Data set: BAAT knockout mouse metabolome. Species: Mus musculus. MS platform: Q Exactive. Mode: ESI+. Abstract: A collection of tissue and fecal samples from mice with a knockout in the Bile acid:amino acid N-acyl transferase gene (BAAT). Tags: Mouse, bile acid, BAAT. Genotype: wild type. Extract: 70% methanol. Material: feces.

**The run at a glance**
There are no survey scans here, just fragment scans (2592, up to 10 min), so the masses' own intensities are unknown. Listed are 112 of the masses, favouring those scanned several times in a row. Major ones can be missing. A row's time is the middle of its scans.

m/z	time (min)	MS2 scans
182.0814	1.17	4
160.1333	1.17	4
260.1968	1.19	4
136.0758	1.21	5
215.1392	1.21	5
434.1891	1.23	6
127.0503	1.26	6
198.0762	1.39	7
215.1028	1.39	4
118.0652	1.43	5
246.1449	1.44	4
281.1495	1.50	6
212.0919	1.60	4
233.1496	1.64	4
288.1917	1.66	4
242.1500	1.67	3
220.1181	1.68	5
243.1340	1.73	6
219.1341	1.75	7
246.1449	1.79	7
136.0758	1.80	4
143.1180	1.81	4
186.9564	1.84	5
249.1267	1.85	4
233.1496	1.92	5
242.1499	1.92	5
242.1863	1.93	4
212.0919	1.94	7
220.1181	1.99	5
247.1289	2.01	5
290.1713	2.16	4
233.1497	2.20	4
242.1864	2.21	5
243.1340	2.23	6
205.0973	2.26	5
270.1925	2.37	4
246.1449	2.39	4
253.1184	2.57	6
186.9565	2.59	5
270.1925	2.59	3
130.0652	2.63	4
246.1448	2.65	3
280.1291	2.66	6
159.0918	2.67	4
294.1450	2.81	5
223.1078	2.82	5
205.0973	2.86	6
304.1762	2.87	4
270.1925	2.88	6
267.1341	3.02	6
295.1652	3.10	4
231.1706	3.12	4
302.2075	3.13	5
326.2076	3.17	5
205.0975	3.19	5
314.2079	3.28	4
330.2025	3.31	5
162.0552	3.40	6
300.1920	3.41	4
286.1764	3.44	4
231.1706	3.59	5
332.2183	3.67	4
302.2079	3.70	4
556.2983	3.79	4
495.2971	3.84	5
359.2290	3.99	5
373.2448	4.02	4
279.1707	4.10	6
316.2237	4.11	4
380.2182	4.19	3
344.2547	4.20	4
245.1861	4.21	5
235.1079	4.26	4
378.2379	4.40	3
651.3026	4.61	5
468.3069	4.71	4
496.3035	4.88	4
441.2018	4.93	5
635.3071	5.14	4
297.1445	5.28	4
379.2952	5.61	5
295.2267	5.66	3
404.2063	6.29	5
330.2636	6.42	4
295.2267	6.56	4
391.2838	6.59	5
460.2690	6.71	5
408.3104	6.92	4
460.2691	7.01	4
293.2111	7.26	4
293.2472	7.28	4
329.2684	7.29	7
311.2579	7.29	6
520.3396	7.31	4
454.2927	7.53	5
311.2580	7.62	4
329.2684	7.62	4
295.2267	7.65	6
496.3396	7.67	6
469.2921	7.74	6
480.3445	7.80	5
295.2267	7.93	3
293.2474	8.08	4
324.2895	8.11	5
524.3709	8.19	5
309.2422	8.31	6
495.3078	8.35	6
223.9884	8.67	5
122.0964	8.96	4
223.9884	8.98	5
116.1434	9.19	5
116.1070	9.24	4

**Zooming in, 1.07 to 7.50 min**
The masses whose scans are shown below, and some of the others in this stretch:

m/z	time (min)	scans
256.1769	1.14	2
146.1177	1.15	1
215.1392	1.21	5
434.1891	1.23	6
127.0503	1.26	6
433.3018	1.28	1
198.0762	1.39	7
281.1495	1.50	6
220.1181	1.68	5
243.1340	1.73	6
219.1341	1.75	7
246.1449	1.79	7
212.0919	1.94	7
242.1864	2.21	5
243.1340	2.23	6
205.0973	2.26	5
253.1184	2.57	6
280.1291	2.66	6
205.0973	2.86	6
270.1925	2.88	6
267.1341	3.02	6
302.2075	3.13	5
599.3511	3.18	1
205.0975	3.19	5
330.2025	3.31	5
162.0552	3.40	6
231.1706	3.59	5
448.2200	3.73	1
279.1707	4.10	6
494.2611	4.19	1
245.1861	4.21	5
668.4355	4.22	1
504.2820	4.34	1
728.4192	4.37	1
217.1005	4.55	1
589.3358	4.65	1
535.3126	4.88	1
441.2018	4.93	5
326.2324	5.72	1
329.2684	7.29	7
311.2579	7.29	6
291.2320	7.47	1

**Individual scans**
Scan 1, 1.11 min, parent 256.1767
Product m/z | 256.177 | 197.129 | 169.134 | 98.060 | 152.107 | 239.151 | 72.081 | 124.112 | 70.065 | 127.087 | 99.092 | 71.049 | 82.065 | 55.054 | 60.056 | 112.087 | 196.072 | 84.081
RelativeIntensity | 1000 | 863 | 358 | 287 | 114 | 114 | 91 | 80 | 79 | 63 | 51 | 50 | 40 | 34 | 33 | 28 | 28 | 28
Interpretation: Likely formula C11H21N5O2 ([M+H]+, ion C11H22N5O2+). Class: Carboxylic acids and derivatives.
Peaks: 256.177 C11H22N5O2+ precursor; 239.151 C11H19N4O2+ (loss of NH3); 197.129 C10H17N2O2+ (loss of CH5N3); 169.134 C9H17N2O+ (loss of C2H5N3O); 152.107 C9H14NO+ (loss of C2H8N4O); 127.087 C6H11N2O+ (loss of C5H11N3O); 124.112 C8H14N+ (loss of C3H8N4O2); 99.092 C5H11N2+ (loss of C6H11N3O2); 98.060 C5H8NO+ (loss of C6H14N4O); 82.065 C5H8N+ (loss of C6H14N4O2); 72.081 C4H10N+ (loss of C7H12N4O2); 71.049 C4H7O+ (loss of C7H15N5O); 70.065 C4H8N+ (loss of C7H14N4O2)
Structure candidates for C11H21N5O2 [M+H]+, most likely first: CC(C)C1NC(=O)C(CCCNC(=N)N)NC1=O (in silico) 0.20; not listed 0.80

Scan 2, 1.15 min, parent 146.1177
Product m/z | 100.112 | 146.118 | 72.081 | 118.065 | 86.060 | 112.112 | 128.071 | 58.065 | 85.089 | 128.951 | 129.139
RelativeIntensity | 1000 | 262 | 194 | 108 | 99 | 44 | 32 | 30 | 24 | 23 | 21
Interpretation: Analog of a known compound (CCNC(CC(C)C)C(=O)O); mass difference -14.0157, -CH2. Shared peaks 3, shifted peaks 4. That gives C7H15NO2 ([M+H]+). Reads as one CH2 fewer (demethylated form or lower homolog). The formula is firmer than the structure.
Peaks: 146.118 C7H16NO2+ precursor; 100.112 C6H14N+ (loss of CH2O2); 72.081 C4H10N+ (loss of C3H6O2); 58.065 C3H8N+ (loss of C4H8O2)

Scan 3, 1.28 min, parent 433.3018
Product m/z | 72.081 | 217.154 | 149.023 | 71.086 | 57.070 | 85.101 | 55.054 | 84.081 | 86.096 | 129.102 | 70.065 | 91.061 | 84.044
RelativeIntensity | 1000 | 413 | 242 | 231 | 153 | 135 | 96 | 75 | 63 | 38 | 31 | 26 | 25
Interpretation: Composition C20H41N4O6+; not identified further. Class: Carboxylic acids and derivatives.
Peaks: 217.154 C10H21N2O3+; 149.023 C8H5O3+; 86.096 C5H12N+; 85.101 C6H13+; 84.081 C5H10N+; 72.081 C4H10N+; 71.086 C5H11+; 57.070 C4H9+; 55.054 C4H7+

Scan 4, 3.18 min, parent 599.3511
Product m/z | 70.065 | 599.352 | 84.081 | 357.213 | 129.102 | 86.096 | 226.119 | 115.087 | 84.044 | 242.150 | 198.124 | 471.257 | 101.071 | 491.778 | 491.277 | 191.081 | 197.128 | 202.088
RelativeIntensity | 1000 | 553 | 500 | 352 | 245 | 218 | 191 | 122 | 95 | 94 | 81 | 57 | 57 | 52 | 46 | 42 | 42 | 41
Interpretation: Likely formula C26H46N8O8 ([M+H]+, ion C26H47N8O8+). Class: Polypeptides.
Peaks: 599.352 C26H47N8O8+ precursor; 471.257 C20H35N6O7+ (loss of C6H12N2O); 357.213 C16H29N4O5+; 242.150 C11H20N3O3+; 226.119 C10H16N3O3+; 198.124 C9H16N3O2+; 197.128 C10H17N2O2+; 191.081 C10H11N2O2+; 129.102 C6H13N2O+; 115.087 C5H11N2O+; 101.071 C4H9N2O+; 86.096 C5H12N+; 84.081 C5H10N+; 84.044 C4H6NO+; 70.065 C4H8N+
Structure candidates for C26H46N8O8 [M+H]+, most likely first: CC(C)CC(NC(=O)C(CCC(N)=O)NC(=O)C1CCCN1C(=O)C(CC(N)=O)NC(=O)C(N)CCCCN)C(=O)O (in silico) 0.07; CCC(C)C(NC(=O)C(CCC(N)=O)NC(=O)C1CCCN1C(=O)C(CC(N)=O)NC(=O)C(N)CCCCN)C(=O)O (in silico) 0.03; not listed 0.90

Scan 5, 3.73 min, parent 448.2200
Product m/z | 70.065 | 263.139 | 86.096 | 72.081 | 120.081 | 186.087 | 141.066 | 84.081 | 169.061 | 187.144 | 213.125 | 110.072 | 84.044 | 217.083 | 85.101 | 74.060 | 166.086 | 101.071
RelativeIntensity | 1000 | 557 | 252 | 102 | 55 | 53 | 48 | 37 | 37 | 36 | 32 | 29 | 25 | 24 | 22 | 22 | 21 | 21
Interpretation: Likely formula C21H29N5O6 ([M+H]+, ion C21H30N5O6+). Class: Polypeptides.
Peaks: 263.139 C14H19N2O3+ (loss of C7H11N3O3); 186.087 C7H12N3O3+; 141.066 C6H9N2O2+; 120.081 C8H10N+; 86.096 C5H12N+; 72.081 C4H10N+; 70.065 C4H8N+
Structure candidates for C21H29N5O6 [M+H]+, most likely first: CC(NC(=O)C(N)CC(N)=O)C(=O)N1CCCC1C(=O)NC(Cc1ccccc1)C(=O)O (in silico) 0.13; NCC(=O)NC(CCC(N)=O)C(=O)N1CCCC1C(=O)NC(Cc1ccccc1)C(=O)O 0.10; not listed 0.77

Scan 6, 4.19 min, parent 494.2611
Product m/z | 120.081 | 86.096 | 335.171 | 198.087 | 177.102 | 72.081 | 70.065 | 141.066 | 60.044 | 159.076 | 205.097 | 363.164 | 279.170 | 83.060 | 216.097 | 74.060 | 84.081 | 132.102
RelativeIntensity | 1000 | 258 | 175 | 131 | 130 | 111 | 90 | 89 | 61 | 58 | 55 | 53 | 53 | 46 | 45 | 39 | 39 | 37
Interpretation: Likely formula C23H35N5O7 ([M+H]+, ion C23H36N5O7+). Class: Polypeptides.
Peaks: 335.171 C16H23N4O4+ (loss of C7H13NO3); 279.170 C15H23N2O3+; 216.097 C8H14N3O4+; 205.097 C11H13N2O2+; 198.087 C8H12N3O3+; 177.102 C10H13N2O+; 159.076 C6H11N2O3+; 141.066 C6H9N2O2+; 120.081 C8H10N+; 86.096 C5H12N+; 83.060 C4H7N2+; 72.081 C4H10N+; 70.065 C4H8N+; 60.044 C2H6NO+

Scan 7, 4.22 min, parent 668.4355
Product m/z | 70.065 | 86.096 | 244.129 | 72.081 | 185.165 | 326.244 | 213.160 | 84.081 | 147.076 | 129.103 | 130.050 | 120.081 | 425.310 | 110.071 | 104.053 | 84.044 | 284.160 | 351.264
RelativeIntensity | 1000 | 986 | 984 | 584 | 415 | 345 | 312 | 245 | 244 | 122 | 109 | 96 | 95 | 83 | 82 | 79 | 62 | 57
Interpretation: Likely formula C32H57N7O8 ([M+H]+, ion C32H58N7O8+).
Peaks: 351.264 C20H35N2O3+; 326.244 C17H32N3O3+; 284.160 C13H22N3O4+; 244.129 C10H18N3O4+; 213.160 C11H21N2O2+; 185.165 C10H21N2O+; 147.076 C5H11N2O3+; 130.050 C5H8NO3+; 129.103 C6H13N2O+; 120.081 C8H10N+; 110.071 C5H8N3+; 86.096 C5H12N+; 84.081 C5H10N+; 84.044 C4H6NO+; 72.081 C4H10N+; 70.065 C4H8N+

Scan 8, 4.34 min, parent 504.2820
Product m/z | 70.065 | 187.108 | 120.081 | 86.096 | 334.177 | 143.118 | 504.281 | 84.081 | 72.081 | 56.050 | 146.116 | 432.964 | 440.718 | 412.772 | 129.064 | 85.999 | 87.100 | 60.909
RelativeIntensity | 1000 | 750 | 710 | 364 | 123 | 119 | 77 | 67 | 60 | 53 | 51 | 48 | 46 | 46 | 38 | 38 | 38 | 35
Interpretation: Likely formula C25H37N5O6 ([M+H]+, ion C25H38N5O6+). Class: Polypeptides.
Peaks: 504.281 C25H38N5O6+ precursor; 334.177 C17H24N3O4+ (loss of C8H14N2O2); 187.108 C8H15N2O3+; 143.118 C7H15N2O+; 120.081 C8H10N+; 86.096 C5H12N+; 84.081 C5H10N+; 72.081 C4H10N+; 70.065 C4H8N+; 56.050 C3H6N+
Structure candidates for C25H37N5O6 [M+H]+, most likely first: CCC(C)C(NC(=O)CN)C(=O)NC(Cc1ccccc1)C(=O)N1CCCC1C(=O)NC(C)C(=O)O (in silico) 0.18; not listed 0.82

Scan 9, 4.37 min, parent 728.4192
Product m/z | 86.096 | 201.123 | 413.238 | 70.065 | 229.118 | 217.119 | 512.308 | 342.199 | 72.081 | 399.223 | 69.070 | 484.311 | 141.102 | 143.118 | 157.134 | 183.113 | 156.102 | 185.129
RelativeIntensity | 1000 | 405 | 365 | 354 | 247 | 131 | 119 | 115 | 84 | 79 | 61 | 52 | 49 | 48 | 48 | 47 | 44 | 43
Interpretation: Likely formula C33H57N7O11 ([M+H]+, ion C33H58N7O11+). Class: Polypeptides.
Peaks: 484.311 C22H46NO10+; 229.118 C10H17N2O4+; 201.123 C9H17N2O3+; 185.129 C9H17N2O2+; 183.113 C9H15N2O2+; 157.134 C8H17N2O+; 156.102 C8H14NO2+; 143.118 C7H15N2O+; 141.102 C7H13N2O+; 86.096 C5H12N+; 72.081 C4H10N+; 70.065 C4H8N+; 69.070 C5H9+

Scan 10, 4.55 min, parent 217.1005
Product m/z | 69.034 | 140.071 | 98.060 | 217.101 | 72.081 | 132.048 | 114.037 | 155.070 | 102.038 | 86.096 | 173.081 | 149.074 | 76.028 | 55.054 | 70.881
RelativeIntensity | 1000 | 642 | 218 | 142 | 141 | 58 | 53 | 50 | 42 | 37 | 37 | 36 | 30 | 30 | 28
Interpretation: Best ion formula, uncertain: C9H17N2O2S+. Class: Carboxylic acids and derivatives.
Peaks: 217.101 C9H17N2O2S+ precursor; 140.071 C7H10NO2+ (loss of C2H7NS); 132.048 C5H10NOS+ (loss of C4H7NO); 114.037 C5H8NS+ (loss of C4H9NO2); 102.038 C4H8NS+ (loss of C5H9NO2); 98.060 C5H8NO+ (loss of C4H9NOS); 72.081 C4H10N+ (loss of C5H7NO2S); 69.034 C4H5O+ (loss of C5H12N2OS)

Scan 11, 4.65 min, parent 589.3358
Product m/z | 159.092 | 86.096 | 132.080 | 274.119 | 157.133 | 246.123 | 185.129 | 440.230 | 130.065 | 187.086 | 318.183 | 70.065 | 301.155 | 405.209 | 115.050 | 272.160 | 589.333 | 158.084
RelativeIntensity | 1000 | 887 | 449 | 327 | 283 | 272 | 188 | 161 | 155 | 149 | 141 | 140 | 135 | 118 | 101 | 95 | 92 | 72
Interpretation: Likely formula C29H44N6O7 ([M+H]+, ion C29H45N6O7+). Class: Polypeptides.
Peaks: 589.333 C29H45N6O7+ precursor; 440.230 C23H30N5O4+ (loss of C6H15NO3); 405.209 C15H29N6O7+ (loss of C14H16); 318.183 C19H26O4+•; 301.155 C17H21N2O3+; 274.119 C14H16N3O3+; 272.160 C12H22N3O4+; 246.123 C13H16N3O2+; 187.086 C11H11N2O+; 185.129 C9H17N2O2+; 159.092 C10H11N2+; 157.133 C8H17N2O+; 132.080 C9H10N+; 130.065 C9H8N+; 115.050 C4H7N2O2+; 86.096 C5H12N+; 70.065 C4H8N+

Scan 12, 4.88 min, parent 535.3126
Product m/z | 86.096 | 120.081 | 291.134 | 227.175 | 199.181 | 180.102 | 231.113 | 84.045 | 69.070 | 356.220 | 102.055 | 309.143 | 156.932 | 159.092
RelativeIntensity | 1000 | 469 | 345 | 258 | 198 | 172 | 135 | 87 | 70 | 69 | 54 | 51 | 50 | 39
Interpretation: Likely formula C27H42N4O7 ([M+H]+, ion C27H43N4O7+).
Peaks: 291.134 C15H19N2O4+; 231.113 C13H15N2O2+; 227.175 C12H23N2O2+; 199.181 C11H23N2O+; 180.102 C10H14NO2+; 120.081 C8H10N+; 102.055 C4H8NO2+; 86.096 C5H12N+; 84.045 C4H6NO+; 69.070 C5H9+

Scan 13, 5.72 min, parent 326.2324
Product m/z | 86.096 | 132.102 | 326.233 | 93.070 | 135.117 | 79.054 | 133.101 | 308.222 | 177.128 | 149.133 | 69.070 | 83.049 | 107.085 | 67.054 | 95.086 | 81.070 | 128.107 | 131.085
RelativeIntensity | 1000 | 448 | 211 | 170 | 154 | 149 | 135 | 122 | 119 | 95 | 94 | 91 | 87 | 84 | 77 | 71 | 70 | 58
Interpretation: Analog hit: FA 10:1 amide of leucine | [M+H]+ | delta +42.0106 | +C2H2O. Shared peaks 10, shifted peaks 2. Ion C18H32NO4+, neutral C18H31NO4. The link is tentative.
Peaks: 326.233 C18H32NO4+ precursor; 308.222 C18H30NO3+ (loss of H2O); 177.128 C12H17O+ (loss of C6H15NO3); 135.117 C10H15+ (loss of C8H17NO4); 132.102 C6H14NO2+ (loss of C12H18O2); 128.107 C7H14NO+ (loss of C11H18O3); 107.085 C8H11+; 95.086 C7H11+; 93.070 C7H9+; 86.096 C5H12N+; 81.070 C6H9+; 79.054 C6H7+; 69.070 C5H9+; 67.054 C5H7+

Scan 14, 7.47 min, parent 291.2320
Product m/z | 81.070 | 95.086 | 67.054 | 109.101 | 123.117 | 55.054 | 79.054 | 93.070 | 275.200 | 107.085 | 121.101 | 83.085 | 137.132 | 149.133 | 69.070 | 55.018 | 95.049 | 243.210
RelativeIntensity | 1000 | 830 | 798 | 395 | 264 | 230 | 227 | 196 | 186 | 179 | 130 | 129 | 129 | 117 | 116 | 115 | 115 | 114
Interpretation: Level 3: related to FA 18:3 ethyl ester, with -CH4 (-16.0313 Da). (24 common, 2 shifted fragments) So [M+H]+ of C19H30O2. The formula is firmer than the structure.
Peaks: 243.210 C18H27+ (loss of CH4O2); 149.133 C11H17+ (loss of C8H14O2); 137.132 C10H17+ (loss of C9H14O2); 123.117 C9H15+ (loss of C10H16O2); 121.101 C9H13+ (loss of C10H18O2); 109.101 C8H13+ (loss of C11H18O2); 107.085 C8H11+ (loss of C11H20O2); 95.086 C7H11+ (loss of C12H20O2); 93.070 C7H9+ (loss of C12H22O2); 83.085 C6H11+; 81.070 C6H9+; 79.054 C6H7+; 69.070 C5H9+; 67.054 C5H7+; 55.054 C4H7+

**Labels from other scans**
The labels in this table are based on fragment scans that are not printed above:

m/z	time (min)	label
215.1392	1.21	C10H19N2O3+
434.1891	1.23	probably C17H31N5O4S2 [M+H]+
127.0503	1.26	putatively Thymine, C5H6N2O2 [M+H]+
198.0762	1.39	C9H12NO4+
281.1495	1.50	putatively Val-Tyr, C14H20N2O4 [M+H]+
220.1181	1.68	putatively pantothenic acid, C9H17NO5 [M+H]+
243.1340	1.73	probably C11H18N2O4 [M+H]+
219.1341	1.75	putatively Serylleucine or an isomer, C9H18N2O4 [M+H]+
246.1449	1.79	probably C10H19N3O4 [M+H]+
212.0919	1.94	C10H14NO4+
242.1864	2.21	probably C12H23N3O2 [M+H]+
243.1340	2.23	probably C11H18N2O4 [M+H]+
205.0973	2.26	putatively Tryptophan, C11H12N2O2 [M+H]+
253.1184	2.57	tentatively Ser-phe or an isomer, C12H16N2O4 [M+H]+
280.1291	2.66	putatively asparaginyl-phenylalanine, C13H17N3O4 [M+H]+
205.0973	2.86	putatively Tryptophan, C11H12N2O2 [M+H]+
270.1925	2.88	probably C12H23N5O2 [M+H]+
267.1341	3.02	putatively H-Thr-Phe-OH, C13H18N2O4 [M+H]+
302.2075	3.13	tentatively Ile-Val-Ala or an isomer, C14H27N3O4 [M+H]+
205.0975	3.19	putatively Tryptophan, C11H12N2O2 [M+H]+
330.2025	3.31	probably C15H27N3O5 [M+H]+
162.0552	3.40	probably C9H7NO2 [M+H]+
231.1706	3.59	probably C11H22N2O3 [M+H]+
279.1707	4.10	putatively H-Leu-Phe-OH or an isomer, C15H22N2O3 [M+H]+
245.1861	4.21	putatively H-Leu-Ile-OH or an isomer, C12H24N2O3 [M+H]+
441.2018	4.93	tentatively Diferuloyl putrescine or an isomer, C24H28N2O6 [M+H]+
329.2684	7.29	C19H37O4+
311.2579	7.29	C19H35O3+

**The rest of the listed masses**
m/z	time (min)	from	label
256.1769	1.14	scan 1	probably C11H21N5O2 [M+H]+
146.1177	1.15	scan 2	probably C7H15NO2 [M+H]+
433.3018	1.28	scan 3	C20H41N4O6+
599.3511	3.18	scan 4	probably C26H46N8O8 [M+H]+
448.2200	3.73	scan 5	probably C21H29N5O6 [M+H]+
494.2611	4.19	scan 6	probably C23H35N5O7 [M+H]+
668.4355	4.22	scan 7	probably C32H57N7O8 [M+H]+
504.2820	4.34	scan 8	probably C25H37N5O6 [M+H]+
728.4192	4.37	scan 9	probably C33H57N7O11 [M+H]+
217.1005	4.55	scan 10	tentatively C9H17N2O2S+
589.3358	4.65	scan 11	probably C29H44N6O7 [M+H]+
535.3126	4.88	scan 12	probably C27H42N4O7 [M+H]+
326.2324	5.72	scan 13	probably C18H31NO4 [M+H]+
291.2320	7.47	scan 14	probably C19H30O2 [M+H]+